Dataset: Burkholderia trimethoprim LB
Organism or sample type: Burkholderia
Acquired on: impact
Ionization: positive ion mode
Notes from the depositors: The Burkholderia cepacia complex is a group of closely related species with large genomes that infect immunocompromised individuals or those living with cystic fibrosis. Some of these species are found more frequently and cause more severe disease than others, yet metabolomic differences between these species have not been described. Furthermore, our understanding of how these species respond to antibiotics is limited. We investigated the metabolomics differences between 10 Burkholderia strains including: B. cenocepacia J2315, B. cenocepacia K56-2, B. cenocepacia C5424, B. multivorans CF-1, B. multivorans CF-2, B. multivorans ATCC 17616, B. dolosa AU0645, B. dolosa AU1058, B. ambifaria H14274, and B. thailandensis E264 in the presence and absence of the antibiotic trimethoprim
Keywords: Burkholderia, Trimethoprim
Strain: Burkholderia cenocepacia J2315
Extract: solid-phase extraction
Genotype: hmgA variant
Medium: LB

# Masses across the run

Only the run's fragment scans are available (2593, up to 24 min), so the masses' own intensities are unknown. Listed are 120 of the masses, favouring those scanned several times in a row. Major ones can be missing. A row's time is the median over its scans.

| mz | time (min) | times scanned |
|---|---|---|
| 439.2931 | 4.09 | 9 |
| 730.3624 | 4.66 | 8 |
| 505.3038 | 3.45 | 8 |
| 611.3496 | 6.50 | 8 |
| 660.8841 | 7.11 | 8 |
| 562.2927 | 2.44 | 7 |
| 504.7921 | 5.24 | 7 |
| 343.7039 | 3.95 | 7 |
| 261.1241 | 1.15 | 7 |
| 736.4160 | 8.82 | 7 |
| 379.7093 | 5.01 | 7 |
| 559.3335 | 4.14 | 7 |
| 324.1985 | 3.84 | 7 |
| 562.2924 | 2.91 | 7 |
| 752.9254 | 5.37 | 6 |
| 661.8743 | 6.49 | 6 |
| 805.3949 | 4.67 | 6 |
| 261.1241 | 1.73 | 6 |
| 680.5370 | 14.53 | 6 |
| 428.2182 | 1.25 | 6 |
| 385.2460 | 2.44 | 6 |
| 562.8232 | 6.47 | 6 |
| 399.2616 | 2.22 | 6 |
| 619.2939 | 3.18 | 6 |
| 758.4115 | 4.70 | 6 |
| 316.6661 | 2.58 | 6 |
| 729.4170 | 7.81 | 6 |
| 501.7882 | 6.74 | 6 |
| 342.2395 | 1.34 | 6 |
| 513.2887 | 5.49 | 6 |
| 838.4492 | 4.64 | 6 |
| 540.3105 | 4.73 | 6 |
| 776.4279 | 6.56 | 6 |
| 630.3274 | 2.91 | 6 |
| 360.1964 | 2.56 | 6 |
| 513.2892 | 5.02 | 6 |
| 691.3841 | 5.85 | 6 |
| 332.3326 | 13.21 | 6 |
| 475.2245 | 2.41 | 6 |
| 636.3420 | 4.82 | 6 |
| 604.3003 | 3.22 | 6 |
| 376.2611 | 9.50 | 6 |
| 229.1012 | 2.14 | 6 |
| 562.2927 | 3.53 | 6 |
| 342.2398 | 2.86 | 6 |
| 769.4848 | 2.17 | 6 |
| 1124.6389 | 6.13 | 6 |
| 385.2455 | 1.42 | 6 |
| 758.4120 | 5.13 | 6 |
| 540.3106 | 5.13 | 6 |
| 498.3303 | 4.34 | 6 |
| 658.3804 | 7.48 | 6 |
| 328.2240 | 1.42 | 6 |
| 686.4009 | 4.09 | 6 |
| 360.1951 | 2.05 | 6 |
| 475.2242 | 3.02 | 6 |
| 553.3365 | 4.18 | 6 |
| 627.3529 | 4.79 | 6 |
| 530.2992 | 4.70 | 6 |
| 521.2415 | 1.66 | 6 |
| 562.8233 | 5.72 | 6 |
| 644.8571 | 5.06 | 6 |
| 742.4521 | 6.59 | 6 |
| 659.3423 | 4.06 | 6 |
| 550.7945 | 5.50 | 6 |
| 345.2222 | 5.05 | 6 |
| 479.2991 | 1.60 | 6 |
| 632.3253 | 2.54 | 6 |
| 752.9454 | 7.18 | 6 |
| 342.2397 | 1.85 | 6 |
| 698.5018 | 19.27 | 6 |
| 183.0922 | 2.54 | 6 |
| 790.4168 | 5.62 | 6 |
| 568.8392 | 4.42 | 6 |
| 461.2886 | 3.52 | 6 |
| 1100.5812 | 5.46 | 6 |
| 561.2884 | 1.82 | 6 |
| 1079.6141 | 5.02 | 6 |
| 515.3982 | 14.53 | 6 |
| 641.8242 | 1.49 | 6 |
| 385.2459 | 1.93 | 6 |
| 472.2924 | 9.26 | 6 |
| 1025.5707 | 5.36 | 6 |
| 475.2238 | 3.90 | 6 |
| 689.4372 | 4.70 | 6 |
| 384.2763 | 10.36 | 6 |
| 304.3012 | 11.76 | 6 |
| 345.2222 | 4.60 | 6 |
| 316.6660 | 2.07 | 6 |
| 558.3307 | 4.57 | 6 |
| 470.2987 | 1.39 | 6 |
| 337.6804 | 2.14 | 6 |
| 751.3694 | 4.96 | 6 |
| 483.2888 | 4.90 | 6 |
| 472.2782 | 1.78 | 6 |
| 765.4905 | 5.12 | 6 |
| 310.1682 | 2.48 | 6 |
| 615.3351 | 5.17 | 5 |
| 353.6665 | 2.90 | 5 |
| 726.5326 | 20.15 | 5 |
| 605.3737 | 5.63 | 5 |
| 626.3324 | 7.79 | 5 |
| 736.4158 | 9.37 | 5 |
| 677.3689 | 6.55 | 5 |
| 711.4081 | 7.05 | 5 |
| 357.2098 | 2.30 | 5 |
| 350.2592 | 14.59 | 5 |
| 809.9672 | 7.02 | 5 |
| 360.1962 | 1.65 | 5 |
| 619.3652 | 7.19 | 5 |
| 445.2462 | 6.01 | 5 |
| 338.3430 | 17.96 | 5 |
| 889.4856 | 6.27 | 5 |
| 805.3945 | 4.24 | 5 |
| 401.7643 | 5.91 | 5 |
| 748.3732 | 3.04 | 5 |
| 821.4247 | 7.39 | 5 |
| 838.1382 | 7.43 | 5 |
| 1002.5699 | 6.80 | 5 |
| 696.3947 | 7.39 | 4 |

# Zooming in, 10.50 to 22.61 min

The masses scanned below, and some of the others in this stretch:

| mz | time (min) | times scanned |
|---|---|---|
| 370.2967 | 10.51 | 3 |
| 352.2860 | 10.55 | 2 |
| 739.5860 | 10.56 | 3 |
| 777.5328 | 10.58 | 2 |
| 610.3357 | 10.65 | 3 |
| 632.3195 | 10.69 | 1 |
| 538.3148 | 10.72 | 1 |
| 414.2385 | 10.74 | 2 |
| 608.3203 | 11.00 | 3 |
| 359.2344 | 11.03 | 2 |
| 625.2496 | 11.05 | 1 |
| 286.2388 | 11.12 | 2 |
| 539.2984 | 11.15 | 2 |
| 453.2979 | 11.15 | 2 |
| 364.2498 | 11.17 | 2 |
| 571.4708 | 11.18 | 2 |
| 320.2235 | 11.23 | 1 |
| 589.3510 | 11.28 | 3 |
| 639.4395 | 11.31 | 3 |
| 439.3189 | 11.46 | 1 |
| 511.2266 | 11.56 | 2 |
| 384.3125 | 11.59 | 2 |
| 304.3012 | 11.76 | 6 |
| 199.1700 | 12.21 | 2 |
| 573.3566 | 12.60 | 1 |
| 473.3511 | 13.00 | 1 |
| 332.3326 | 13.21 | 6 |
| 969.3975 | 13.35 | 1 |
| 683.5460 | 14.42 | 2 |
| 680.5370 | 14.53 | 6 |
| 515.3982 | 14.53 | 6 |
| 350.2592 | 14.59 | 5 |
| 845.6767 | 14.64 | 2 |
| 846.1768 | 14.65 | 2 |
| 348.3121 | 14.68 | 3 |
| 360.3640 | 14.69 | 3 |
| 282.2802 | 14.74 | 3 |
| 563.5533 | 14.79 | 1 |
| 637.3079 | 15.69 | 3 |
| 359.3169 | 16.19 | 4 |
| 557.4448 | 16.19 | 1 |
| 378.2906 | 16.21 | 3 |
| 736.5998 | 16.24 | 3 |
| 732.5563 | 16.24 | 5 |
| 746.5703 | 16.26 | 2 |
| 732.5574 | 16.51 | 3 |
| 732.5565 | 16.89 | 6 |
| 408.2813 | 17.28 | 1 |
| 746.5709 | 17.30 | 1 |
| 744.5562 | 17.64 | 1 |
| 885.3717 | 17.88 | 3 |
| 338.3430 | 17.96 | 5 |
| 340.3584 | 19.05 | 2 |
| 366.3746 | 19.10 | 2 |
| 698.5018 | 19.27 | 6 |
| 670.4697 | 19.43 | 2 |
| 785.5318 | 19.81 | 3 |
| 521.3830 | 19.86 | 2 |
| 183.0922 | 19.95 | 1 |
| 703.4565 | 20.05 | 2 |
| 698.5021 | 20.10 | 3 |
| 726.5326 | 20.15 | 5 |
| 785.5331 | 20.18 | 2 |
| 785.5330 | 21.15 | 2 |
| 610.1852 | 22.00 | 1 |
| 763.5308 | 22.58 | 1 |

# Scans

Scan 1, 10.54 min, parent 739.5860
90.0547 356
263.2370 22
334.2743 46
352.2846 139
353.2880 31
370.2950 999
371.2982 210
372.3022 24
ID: A weak lead: FA 18:1;O amide of alanine, C21H39NO4, [2M+H]+. Another ion of the same compound would help confirm this. Confidence 0.50.
Fragment ions: 90.0547: C3H8NO2+ | 334.2743: C21H36NO2+ | 352.2846: C21H38NO3+ | 370.2950: C21H40NO4+

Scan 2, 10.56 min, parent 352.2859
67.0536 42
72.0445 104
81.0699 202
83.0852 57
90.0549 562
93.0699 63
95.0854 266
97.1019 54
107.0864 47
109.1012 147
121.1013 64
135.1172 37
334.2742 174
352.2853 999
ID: Appears at about the same time as scan 1, and together they fit one molecule, C21H39NO4, as [2M+H]+ there and [M+H-H2O]+ here. From this scan alone: Level 3: C21H37NO3 | [M+H]+ | FA 18:2 amide of alanine or isomer. Belongs to N-acyl amide.
Fragment ions: 67.0536: C5H7+ | 81.0699: C6H9+ | 83.0852: C6H11+ | 90.0549: C3H8NO2+ | 93.0699: C7H9+ | 95.0854: C7H11+ | 97.1019: C7H13+ | 107.0864: C8H11+ | 109.1012: C8H13+ | 121.1013: C9H13+ | 135.1172: C10H15+ | 352.2853: C21H38NO3+ (precursor)

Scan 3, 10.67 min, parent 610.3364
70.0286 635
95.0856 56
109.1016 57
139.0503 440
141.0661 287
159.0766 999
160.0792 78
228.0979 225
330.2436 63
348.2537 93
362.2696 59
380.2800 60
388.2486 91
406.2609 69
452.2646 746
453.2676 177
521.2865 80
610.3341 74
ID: Low-mass fragments fit 159.0766 C6H11N2O3+, 141.0661 C6H9N2O2+, 139.0503 C6H7N2O2+, 109.1016 C8H13+, 95.0856 C7H11+, 70.0286 C3H4NO+. Tentative formulas, best first: C30H48N3O10+, score 0.12.

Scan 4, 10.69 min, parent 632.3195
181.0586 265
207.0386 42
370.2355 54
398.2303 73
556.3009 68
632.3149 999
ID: Tentative formulas, best first: C28H52NNaO11P+, score 0.11.

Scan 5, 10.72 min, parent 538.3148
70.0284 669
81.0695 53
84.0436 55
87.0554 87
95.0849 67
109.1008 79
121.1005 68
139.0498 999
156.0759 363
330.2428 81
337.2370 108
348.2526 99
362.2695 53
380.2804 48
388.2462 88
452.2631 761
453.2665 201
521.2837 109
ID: Low-mass fragments fit 139.0498 C6H7N2O2+, 121.1005 C9H13+, 109.1008 C8H13+, 95.0849 C7H11+, 87.0554 C3H7N2O+, 81.0695 C6H9+, 70.0284 C3H4NO+.

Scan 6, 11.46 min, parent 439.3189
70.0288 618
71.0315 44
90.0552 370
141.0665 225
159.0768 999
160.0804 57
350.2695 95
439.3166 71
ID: Ion formula probably C24H43N2O5+. Confidence 0.60.
Fragment ions: 70.0288: C3H4NO+ | 90.0552: C3H8NO2+ | 141.0665: C6H9N2O2+ | 159.0768: C6H11N2O3+ | 350.2695: C21H36NO3+ | 439.3166: C24H43N2O5+ (precursor)

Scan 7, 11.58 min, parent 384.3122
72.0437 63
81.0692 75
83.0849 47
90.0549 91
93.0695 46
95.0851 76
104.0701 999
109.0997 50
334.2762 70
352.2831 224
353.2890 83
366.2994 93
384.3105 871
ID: The ion is C22H42NO4+. Confidence 0.95.
Fragment ions: 72.0437: C3H6NO+ | 81.0692: C6H9+ | 83.0849: C6H11+ | 90.0549: C3H8NO2+ | 93.0695: C7H9+ | 95.0851: C7H11+ | 104.0701: C4H10NO2+ | 352.2831: C21H38NO3+ | 366.2994: C22H40NO3+ | 384.3105: C22H42NO4+ (precursor)

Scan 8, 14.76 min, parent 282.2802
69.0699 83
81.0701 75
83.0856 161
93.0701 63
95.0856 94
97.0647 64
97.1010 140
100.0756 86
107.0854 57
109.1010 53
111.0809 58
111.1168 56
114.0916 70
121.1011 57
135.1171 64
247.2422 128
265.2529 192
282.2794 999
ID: The ion is C18H36NO+. Confidence 1.00. Likely class: Fatty Acyls. May be an in-source fragment.
Fragment ions: 69.0699: C5H9+ | 81.0701: C6H9+ | 83.0856: C6H11+ | 93.0701: C7H9+ | 95.0856: C7H11+ | 97.0647: C6H9O+ | 97.1010: C7H13+ | 100.0756: C5H10NO+ | 107.0854: C8H11+ | 109.1010: C8H13+ | 111.0809: C7H11O+ | 111.1168: C8H15+ | 114.0916: C6H12NO+ | 121.1011: C9H13+ | 135.1171: C10H15+ | 247.2422: C18H31+ | 265.2529: C18H33O+ | 282.2794: C18H36NO+ (precursor)

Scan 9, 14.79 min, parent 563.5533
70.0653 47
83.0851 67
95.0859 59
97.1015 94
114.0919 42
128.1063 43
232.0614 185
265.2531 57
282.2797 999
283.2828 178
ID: The ion is C36H71N2O2+. Confidence 1.00.
Fragment ions: 70.0653: C4H8N+ | 83.0851: C6H11+ | 95.0859: C7H11+ | 97.1015: C7H13+ | 114.0919: C6H12NO+ | 128.1063: C7H14NO+ | 265.2531: C18H33O+ | 282.2797: C18H36NO+

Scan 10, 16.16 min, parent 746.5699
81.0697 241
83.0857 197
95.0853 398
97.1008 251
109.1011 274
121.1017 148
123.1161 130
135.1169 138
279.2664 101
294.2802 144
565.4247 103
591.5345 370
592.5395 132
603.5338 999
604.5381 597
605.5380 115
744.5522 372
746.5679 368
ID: The ion is C41H81NO8P+. Confidence 0.98. Likely class: Glycerophospholipids.
Fragment ions: 81.0697: C6H9+ | 83.0857: C6H11+ | 95.0853: C7H11+ | 97.1008: C7H13+ | 109.1011: C8H13+ | 121.1017: C9H13+ | 123.1161: C9H15+ | 135.1169: C10H15+ | 565.4247: C30H62O7P+ | 591.5345: C38H71O4+ | 603.5338: C39H71O4+ | 746.5679: C41H81NO8P+ (precursor)

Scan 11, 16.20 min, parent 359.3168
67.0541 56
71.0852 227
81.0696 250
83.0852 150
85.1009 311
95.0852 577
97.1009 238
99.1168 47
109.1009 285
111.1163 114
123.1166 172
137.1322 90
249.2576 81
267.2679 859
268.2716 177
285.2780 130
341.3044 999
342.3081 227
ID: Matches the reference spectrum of MG 18:0: C21H42O4, ion [M+H]+. Belongs to monoacylglycerol.
Fragment ions: 67.0541: C5H7+ | 71.0852: C5H11+ | 81.0696: C6H9+ | 83.0852: C6H11+ | 85.1009: C6H13+ | 95.0852: C7H11+ | 97.1009: C7H13+ | 99.1168: C7H15+ | 109.1009: C8H13+ | 111.1163: C8H15+ | 123.1166: C9H15+ | 137.1322: C10H17+ | 249.2576: C18H33+ | 267.2679: C18H35O+ | 285.2780: C18H37O2+ | 341.3044: C21H41O3+

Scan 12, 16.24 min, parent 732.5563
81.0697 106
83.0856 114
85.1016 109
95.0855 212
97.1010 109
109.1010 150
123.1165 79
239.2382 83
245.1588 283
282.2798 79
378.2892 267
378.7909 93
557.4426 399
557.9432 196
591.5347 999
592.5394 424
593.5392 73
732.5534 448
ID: Level 3: PE 35:1 | C40H78NO8P | [M+H]+. Sum composition; the individual chains are not resolved.
Fragment ions: 81.0697: C6H9+ | 83.0856: C6H11+ | 85.1016: C6H13+ | 95.0855: C7H11+ | 97.1010: C7H13+ | 109.1010: C8H13+ | 123.1165: C9H15+ | 282.2798: C18H36NO+ | 591.5347: C38H71O4+ | 732.5534: C40H79NO8P+ (precursor)

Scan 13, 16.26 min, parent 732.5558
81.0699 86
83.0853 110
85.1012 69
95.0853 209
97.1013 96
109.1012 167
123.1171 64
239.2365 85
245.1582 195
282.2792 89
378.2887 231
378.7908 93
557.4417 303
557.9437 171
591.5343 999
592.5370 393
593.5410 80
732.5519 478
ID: [M+H]+ of PE 35:1, C40H78NO8P (rule-based lipid annotation). Sum composition; the individual chains are not resolved.
Fragment ions: 81.0699: C6H9+ | 83.0853: C6H11+ | 85.1012: C6H13+ | 95.0853: C7H11+ | 97.1013: C7H13+ | 109.1012: C8H13+ | 123.1171: C9H15+ | 239.2365: C16H31O+ | 282.2792: C18H36NO+ | 591.5343: C38H71O4+ | 732.5519: C40H79NO8P+ (precursor)

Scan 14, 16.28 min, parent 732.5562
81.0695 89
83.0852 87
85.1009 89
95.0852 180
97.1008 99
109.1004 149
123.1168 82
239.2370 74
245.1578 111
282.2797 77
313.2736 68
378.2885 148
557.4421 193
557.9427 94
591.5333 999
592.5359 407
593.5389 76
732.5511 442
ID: PE 35:1, C40H78NO8P, [M+H]+; phosphatidylethanolamine by its class-specific fragments.
Fragment ions: 81.0695: C6H9+ | 83.0852: C6H11+ | 85.1009: C6H13+ | 95.0852: C7H11+ | 97.1008: C7H13+ | 109.1004: C8H13+ | 123.1168: C9H15+ | 239.2370: C16H31O+ | 282.2797: C18H36NO+ | 313.2736: C19H37O3+ | 591.5333: C38H71O4+ | 732.5511: C40H79NO8P+ (precursor)

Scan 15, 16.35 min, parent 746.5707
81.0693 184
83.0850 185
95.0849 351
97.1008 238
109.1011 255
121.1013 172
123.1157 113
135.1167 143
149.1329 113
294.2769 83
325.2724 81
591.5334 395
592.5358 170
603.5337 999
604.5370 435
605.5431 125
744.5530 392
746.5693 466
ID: The ion is C41H81NO8P+. Confidence 0.98. Likely class: Glycerophospholipids.
Fragment ions: 81.0693: C6H9+ | 83.0850: C6H11+ | 95.0849: C7H11+ | 97.1008: C7H13+ | 109.1011: C8H13+ | 121.1013: C9H13+ | 135.1167: C10H15+ | 149.1329: C11H17+ | 325.2724: C20H37O3+ | 591.5334: C38H71O4+ | 603.5337: C39H71O4+ | 746.5693: C41H81NO8P+ (precursor)

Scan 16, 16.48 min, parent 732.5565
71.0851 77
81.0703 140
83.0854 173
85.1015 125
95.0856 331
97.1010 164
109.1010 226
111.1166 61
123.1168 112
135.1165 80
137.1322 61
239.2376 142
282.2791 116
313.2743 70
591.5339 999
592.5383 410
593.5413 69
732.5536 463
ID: Fragments are those of a phosphatidylethanolamine. Mass fits PE 35:1, C40H78NO8P, as [M+H]+. Sum composition; the individual chains are not resolved.
Fragment ions: 71.0851: C5H11+ | 81.0703: C6H9+ | 83.0854: C6H11+ | 85.1015: C6H13+ | 95.0856: C7H11+ | 97.1010: C7H13+ | 109.1010: C8H13+ | 111.1166: C8H15+ | 123.1168: C9H15+ | 135.1165: C10H15+ | 137.1322: C10H17+ | 239.2376: C16H31O+ | 282.2791: C18H36NO+ | 313.2743: C19H37O3+ | 591.5339: C38H71O4+ | 732.5536: C40H79NO8P+ (precursor)

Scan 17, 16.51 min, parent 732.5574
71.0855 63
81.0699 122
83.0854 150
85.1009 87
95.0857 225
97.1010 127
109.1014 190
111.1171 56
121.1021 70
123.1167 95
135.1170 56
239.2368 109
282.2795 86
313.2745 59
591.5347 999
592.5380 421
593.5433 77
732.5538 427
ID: Fragments are those of a phosphatidylethanolamine. Mass fits PE 35:1, C40H78NO8P, as [M+H]+. Only the total of carbons and double bonds is known.
Fragment ions: 71.0855: C5H11+ | 81.0699: C6H9+ | 83.0854: C6H11+ | 85.1009: C6H13+ | 95.0857: C7H11+ | 97.1010: C7H13+ | 109.1014: C8H13+ | 111.1171: C8H15+ | 121.1021: C9H13+ | 123.1167: C9H15+ | 135.1170: C10H15+ | 239.2368: C16H31O+ | 282.2795: C18H36NO+ | 313.2745: C19H37O3+ | 591.5347: C38H71O4+ | 732.5538: C40H79NO8P+ (precursor)

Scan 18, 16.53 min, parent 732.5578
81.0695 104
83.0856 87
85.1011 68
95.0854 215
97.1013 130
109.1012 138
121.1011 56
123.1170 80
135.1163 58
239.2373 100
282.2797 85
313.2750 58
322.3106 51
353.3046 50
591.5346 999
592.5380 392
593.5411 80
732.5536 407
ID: Fragments are those of a phosphatidylethanolamine. Mass fits PE 35:1, C40H78NO8P, as [M+H]+.
Fragment ions: 81.0695: C6H9+ | 83.0856: C6H11+ | 85.1011: C6H13+ | 95.0854: C7H11+ | 97.1013: C7H13+ | 109.1012: C8H13+ | 121.1011: C9H13+ | 123.1170: C9H15+ | 135.1163: C10H15+ | 239.2373: C16H31O+ | 282.2797: C18H36NO+ | 322.3106: C21H40NO+ | 353.3046: C22H41O3+ | 591.5346: C38H71O4+ | 732.5536: C40H79NO8P+ (precursor)

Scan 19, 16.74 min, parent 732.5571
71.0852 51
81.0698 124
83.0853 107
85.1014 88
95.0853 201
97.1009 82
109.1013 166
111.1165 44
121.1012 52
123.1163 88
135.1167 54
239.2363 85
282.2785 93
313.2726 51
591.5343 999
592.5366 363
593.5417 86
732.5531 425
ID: Level 3: PE 35:1 | C40H78NO8P | [M+H]+.
Fragment ions: 71.0852: C5H11+ | 81.0698: C6H9+ | 83.0853: C6H11+ | 85.1014: C6H13+ | 95.0853: C7H11+ | 97.1009: C7H13+ | 109.1013: C8H13+ | 111.1165: C8H15+ | 121.1012: C9H13+ | 123.1163: C9H15+ | 135.1167: C10H15+ | 239.2363: C16H31O+ | 282.2785: C18H36NO+ | 313.2726: C19H37O3+ | 591.5343: C38H71O4+ | 732.5531: C40H79NO8P+ (precursor)

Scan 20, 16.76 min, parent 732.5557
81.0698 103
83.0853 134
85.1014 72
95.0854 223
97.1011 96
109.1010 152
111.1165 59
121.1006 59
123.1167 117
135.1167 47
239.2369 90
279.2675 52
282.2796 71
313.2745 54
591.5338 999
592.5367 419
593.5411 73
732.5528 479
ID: Fragments are those of a phosphatidylethanolamine. Mass fits PE 35:1, C40H78NO8P, as [M+H]+.
Fragment ions: 81.0698: C6H9+ | 83.0853: C6H11+ | 85.1014: C6H13+ | 95.0854: C7H11+ | 97.1011: C7H13+ | 109.1010: C8H13+ | 111.1165: C8H15+ | 121.1006: C9H13+ | 123.1167: C9H15+ | 135.1167: C10H15+ | 239.2369: C16H31O+ | 279.2675: C19H35O+ | 282.2796: C18H36NO+ | 313.2745: C19H37O3+ | 591.5338: C38H71O4+ | 732.5528: C40H79NO8P+ (precursor)

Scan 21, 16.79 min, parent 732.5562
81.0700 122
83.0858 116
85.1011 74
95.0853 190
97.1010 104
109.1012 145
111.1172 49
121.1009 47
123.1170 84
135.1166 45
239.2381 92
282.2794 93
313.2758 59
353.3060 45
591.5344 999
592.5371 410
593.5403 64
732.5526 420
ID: Fragments are those of a phosphatidylethanolamine. Mass fits PE 35:1, C40H78NO8P, as [M+H]+.
Fragment ions: 81.0700: C6H9+ | 83.0858: C6H11+ | 85.1011: C6H13+ | 95.0853: C7H11+ | 97.1010: C7H13+ | 109.1012: C8H13+ | 111.1172: C8H15+ | 121.1009: C9H13+ | 123.1170: C9H15+ | 135.1166: C10H15+ | 282.2794: C18H36NO+ | 353.3060: C22H41O3+ | 591.5344: C38H71O4+ | 732.5526: C40H79NO8P+ (precursor)

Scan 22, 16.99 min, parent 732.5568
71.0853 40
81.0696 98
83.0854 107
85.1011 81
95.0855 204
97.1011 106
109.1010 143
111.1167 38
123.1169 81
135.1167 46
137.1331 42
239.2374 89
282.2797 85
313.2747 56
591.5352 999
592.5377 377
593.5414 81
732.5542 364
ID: PE 35:1, C40H78NO8P, [M+H]+; phosphatidylethanolamine by its class-specific fragments.
Fragment ions: 81.0696: C6H9+ | 83.0854: C6H11+ | 85.1011: C6H13+ | 95.0855: C7H11+ | 97.1011: C7H13+ | 109.1010: C8H13+ | 123.1169: C9H15+ | 135.1167: C10H15+ | 137.1331: C10H17+ | 239.2374: C16H31O+ | 282.2797: C18H36NO+ | 313.2747: C19H37O3+ | 591.5352: C38H71O4+ | 732.5542: C40H79NO8P+ (precursor)

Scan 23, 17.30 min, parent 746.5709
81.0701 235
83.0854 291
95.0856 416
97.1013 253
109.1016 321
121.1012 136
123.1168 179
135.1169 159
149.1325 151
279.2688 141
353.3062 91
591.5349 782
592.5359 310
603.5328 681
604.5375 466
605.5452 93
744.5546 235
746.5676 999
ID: Lipid PE 36:1 (C41H80NO8P, [M+H]+); chains and positions are not fixed. Confidence 0.96.
Fragment ions: 81.0701: C6H9+ | 83.0854: C6H11+ | 95.0856: C7H11+ | 97.1013: C7H13+ | 109.1016: C8H13+ | 121.1012: C9H13+ | 123.1168: C9H15+ | 135.1169: C10H15+ | 149.1325: C11H17+ | 279.2688: C19H35O+ | 353.3062: C22H41O3+ | 591.5349: C38H71O4+ | 603.5328: C39H71O4+ | 746.5676: C41H81NO8P+ (precursor)

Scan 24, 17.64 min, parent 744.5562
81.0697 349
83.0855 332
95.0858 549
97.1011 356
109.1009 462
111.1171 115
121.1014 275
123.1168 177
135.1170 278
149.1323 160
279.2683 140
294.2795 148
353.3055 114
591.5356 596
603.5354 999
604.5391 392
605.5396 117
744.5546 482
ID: [M+H]+ of PE 36:2, C41H78NO8P (rule-based lipid annotation).
Fragment ions: 81.0697: C6H9+ | 83.0855: C6H11+ | 95.0858: C7H11+ | 97.1011: C7H13+ | 109.1009: C8H13+ | 111.1171: C8H15+ | 121.1014: C9H13+ | 123.1168: C9H15+ | 135.1170: C10H15+ | 149.1323: C11H17+ | 279.2683: C19H35O+ | 294.2795: C19H36NO+ | 353.3055: C22H41O3+ | 591.5356: C38H71O4+ | 603.5354: C39H71O4+ | 744.5546: C41H79NO8P+ (precursor)

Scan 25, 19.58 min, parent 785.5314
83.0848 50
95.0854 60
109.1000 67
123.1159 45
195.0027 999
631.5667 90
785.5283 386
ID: Ion formula probably C41H79NaO10P+.
Fragment ions: 83.0848: C6H11+ | 95.0854: C7H11+ | 123.1159: C9H15+ | 195.0027: C3H9NaO6P+ | 785.5283: C41H79NaO10P+ (precursor)

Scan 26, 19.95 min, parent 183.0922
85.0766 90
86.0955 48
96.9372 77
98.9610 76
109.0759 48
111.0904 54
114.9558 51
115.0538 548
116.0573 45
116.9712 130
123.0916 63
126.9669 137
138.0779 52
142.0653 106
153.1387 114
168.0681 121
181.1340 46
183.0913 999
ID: Tentatively Harman, Cc1nccc2c1[nH]c1ccccc12 or a related isomer (C12H10N2, [M+H]+). Confidence 0.59.
Fragment ions: 115.0538: C9H7+ | 142.0653: C10H8N+ | 168.0681: C11H8N2+• | 183.0913: C12H11N2+ (precursor)
Structure candidates for C12H10N2 [M+H]+, most likely first: Harman, Cc1nccc2c1[nH]c1ccccc12: 0.43 | none of these: 0.57

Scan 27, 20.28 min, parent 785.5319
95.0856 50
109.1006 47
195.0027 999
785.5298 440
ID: Ion formula probably C41H79NaO10P+.
Fragment ions: 95.0856: C7H11+ | 109.1006: C8H13+ | 195.0027: C3H9NaO6P+ | 785.5298: C41H79NaO10P+ (precursor)

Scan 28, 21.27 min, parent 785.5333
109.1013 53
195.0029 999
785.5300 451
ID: Ion formula probably C41H79NaO10P+.
Fragment ions: 109.1013: C8H13+ | 195.0029: C3H9NaO6P+ | 785.5300: C41H79NaO10P+ (precursor)

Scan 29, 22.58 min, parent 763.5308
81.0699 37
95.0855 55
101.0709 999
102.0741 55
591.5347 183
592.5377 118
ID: Low-mass fragments fit 101.0709 C4H9N2O+, 95.0855 C7H11+.

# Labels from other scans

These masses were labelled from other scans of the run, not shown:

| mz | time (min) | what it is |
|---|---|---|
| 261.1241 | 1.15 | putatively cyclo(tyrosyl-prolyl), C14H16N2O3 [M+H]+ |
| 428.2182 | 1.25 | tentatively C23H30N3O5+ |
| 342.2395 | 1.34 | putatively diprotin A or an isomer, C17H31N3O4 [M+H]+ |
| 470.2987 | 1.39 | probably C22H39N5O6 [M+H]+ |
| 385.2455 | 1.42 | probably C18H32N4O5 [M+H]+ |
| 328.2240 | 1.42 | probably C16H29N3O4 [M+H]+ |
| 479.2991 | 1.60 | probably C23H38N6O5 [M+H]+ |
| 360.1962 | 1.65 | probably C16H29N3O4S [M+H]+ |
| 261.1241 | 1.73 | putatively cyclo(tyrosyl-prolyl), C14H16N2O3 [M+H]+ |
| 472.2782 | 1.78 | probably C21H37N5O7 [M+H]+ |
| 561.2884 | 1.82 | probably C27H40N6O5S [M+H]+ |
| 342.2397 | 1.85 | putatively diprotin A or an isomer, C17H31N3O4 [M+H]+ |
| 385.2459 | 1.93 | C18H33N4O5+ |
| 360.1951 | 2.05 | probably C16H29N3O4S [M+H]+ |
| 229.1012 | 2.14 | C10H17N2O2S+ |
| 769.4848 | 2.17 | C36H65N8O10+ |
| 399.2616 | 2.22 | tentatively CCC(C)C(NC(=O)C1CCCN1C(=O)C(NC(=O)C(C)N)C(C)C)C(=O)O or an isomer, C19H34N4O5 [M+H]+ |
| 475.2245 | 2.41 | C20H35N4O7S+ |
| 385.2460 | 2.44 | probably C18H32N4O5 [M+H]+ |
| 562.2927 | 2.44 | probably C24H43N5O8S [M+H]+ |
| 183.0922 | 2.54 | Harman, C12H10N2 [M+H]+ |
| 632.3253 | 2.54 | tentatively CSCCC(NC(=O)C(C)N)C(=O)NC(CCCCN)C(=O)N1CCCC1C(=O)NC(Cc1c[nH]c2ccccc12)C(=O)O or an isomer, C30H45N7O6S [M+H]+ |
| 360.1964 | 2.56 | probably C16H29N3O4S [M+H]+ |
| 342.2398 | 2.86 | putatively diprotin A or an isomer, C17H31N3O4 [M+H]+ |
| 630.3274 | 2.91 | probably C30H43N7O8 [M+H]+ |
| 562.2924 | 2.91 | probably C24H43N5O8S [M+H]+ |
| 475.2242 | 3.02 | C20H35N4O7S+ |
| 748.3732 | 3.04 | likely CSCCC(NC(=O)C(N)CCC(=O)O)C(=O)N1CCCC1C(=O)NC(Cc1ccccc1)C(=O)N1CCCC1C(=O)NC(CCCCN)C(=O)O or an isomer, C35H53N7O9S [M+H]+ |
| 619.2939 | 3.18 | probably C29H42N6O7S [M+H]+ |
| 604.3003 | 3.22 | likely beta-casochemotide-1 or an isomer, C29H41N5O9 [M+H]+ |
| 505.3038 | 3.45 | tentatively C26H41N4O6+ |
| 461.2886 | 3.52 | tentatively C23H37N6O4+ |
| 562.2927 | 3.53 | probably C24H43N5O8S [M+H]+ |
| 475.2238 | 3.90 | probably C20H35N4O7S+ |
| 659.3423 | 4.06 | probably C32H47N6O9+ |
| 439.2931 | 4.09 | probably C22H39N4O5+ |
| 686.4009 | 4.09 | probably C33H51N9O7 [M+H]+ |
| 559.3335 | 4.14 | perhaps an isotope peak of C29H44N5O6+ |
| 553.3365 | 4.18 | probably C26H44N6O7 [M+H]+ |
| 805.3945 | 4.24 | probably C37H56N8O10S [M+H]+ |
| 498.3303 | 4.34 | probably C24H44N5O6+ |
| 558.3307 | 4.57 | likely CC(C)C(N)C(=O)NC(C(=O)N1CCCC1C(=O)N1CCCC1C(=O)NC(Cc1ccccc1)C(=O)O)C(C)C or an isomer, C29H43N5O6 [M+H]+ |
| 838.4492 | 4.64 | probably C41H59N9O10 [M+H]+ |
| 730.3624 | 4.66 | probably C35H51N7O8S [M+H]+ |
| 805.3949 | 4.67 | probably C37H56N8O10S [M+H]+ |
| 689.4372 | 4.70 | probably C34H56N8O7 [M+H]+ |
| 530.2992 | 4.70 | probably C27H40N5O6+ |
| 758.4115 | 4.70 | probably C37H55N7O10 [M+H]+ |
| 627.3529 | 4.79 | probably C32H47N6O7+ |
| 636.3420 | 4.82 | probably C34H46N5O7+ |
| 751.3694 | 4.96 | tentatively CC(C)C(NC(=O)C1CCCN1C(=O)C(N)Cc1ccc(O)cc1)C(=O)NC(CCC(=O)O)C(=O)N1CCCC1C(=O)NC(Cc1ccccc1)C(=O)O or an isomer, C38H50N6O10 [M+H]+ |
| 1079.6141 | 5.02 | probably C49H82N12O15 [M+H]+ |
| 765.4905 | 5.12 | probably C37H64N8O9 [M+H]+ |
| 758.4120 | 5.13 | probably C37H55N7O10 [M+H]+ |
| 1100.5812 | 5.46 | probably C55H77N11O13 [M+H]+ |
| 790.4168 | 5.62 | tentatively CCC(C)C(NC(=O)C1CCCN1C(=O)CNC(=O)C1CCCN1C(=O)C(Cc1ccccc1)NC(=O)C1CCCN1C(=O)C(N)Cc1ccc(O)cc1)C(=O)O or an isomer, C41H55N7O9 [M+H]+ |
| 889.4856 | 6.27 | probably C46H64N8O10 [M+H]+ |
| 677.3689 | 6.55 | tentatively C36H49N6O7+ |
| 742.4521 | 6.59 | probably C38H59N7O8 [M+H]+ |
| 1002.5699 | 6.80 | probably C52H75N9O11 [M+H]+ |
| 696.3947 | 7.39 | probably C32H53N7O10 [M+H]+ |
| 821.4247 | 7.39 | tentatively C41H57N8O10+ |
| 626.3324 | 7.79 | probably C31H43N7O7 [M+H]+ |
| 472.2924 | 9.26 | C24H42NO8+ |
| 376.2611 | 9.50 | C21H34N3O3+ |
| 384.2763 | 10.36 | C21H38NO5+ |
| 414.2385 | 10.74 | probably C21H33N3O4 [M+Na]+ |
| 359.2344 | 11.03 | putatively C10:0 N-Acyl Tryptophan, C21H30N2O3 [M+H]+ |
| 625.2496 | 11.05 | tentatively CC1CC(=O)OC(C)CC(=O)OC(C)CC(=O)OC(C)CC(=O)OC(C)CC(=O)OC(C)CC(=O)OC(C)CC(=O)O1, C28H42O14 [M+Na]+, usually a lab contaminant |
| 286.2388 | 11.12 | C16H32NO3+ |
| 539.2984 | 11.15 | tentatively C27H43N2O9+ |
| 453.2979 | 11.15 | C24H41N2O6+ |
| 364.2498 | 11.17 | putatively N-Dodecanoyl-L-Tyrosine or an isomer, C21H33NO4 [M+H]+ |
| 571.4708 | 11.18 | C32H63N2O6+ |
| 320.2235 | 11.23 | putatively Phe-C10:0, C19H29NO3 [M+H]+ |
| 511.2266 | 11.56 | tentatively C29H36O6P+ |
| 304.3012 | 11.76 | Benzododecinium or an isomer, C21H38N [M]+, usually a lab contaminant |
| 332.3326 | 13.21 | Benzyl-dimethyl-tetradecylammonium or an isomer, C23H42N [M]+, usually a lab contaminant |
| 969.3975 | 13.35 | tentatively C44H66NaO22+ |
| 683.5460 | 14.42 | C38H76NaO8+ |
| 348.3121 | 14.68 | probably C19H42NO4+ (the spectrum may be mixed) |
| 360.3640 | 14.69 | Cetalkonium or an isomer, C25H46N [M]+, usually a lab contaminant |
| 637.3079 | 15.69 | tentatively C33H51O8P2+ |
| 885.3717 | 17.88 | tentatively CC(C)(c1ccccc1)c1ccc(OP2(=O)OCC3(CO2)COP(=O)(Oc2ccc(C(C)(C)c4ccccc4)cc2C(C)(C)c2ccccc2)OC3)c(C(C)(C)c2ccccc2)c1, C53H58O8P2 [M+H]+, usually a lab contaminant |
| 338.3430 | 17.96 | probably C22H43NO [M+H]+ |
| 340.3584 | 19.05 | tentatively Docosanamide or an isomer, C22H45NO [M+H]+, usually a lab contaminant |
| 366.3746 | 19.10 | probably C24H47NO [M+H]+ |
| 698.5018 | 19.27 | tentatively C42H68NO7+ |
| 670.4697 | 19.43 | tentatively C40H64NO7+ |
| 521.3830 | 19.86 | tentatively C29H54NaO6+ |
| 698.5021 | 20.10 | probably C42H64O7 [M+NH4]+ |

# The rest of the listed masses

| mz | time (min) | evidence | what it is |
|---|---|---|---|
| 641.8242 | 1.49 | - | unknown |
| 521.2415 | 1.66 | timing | probably [2M+H]+ of the molecule that gives 261.1241 (putatively cyclo(tyrosyl-prolyl)) |
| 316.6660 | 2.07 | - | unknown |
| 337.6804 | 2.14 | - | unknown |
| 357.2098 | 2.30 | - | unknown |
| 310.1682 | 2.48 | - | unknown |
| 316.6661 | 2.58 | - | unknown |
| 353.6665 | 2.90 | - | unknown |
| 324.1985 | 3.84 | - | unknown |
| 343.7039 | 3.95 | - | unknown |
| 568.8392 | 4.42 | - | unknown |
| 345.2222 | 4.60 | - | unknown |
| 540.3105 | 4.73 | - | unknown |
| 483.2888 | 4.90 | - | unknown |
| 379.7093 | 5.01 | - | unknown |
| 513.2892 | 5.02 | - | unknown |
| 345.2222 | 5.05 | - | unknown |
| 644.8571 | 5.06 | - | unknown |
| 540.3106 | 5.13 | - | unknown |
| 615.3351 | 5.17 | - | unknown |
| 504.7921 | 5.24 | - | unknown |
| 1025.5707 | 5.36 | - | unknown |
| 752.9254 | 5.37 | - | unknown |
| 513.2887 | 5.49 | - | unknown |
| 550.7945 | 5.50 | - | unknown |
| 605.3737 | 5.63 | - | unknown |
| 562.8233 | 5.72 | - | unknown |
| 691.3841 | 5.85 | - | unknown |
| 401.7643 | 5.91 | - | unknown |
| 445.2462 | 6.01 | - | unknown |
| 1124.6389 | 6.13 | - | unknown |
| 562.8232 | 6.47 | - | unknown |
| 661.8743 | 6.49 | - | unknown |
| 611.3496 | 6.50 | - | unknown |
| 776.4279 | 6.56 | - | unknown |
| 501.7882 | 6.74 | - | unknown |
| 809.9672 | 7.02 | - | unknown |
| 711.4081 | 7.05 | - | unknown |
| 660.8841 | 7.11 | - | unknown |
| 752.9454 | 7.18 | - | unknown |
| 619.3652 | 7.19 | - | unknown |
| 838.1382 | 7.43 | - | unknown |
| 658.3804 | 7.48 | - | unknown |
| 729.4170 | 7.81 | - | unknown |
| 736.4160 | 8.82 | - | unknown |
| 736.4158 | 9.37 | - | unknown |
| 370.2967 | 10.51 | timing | probably [M+H]+ of the molecule that gives 739.5860 (tentatively FA 18:1;O amide of alanine) |
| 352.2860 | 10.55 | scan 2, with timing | tentatively FA 18:2 amide of alanine or an isomer, C21H37NO3 [M+H]+, though it may just be [M+H-H2O]+ of the molecule that gives 739.5860 (tentatively FA 18:1;O amide of alanine) |
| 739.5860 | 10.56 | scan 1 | tentatively FA 18:1;O amide of alanine, C21H39NO4 [2M+H]+ |
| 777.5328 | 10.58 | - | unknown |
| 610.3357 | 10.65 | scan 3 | unknown |
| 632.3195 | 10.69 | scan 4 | unknown |
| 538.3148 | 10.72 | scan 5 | unknown |
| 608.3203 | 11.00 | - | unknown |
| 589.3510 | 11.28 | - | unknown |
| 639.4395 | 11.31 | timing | probably [2M+H]+ of the molecule that gives 320.2235 (putatively Phe-C10:0) |
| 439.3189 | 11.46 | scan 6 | tentatively C24H43N2O5+ |
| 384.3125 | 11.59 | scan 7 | C22H42NO4+ |
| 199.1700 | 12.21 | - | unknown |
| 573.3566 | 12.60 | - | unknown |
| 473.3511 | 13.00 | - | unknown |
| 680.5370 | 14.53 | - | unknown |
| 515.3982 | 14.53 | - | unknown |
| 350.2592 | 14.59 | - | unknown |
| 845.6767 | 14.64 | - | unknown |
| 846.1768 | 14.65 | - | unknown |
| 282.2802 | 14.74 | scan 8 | C18H36NO+ |
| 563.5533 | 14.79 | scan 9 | C36H71N2O2+ |
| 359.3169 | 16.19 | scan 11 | putatively MG 18:0, C21H42O4 [M+H]+ |
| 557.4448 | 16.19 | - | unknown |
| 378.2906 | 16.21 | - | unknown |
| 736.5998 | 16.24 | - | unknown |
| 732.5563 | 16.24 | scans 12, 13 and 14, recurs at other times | PE 35:1, C40H78NO8P [M+H]+ (perhaps background, or a peak's tail) |
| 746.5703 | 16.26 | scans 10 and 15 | C41H81NO8P+ |
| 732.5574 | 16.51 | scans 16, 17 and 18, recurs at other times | PE 35:1, C40H78NO8P [M+H]+ (perhaps background, or a peak's tail) |
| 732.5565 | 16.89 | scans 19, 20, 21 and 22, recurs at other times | PE 35:1, C40H78NO8P [M+H]+ (perhaps background, or a peak's tail) |
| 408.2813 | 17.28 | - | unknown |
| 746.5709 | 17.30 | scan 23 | PE 36:1, C41H80NO8P [M+H]+ |
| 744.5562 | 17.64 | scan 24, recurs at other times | PE 36:2, C41H78NO8P [M+H]+ (perhaps background, or a peak's tail) |
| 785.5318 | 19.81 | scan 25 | tentatively C41H79NaO10P+ |
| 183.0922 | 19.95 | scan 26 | tentatively Harman or an isomer, C12H10N2 [M+H]+ |
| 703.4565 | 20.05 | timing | probably [M+Na]+ of the molecule that gives 698.5021 (C42H64O7) |
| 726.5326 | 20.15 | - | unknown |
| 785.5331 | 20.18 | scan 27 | tentatively C41H79NaO10P+ |
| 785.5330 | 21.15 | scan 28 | tentatively C41H79NaO10P+ |
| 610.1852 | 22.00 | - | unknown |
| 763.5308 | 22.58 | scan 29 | unknown |

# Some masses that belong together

- At 1.73 min, 2 masses probably come from one molecule, putatively cyclo(tyrosyl-prolyl) (C14H16N2O3): 261.1241 [M+H]+ and 521.2415 [2M+H]+.
- At 10.56 min, 2 masses probably come from one molecule, tentatively FA 18:1;O amide of alanine (C21H39NO4): 739.5860 [2M+H]+ and 370.2967 [M+H]+.
- At 11.23 min, 2 masses probably come from one molecule, putatively Phe-C10:0 (C19H29NO3): 320.2235 [M+H]+ and 639.4395 [2M+H]+.
- At 20.10 min, 2 masses probably come from one molecule, C42H64O7: 698.5021 [M+NH4]+ and 703.4565 [M+Na]+.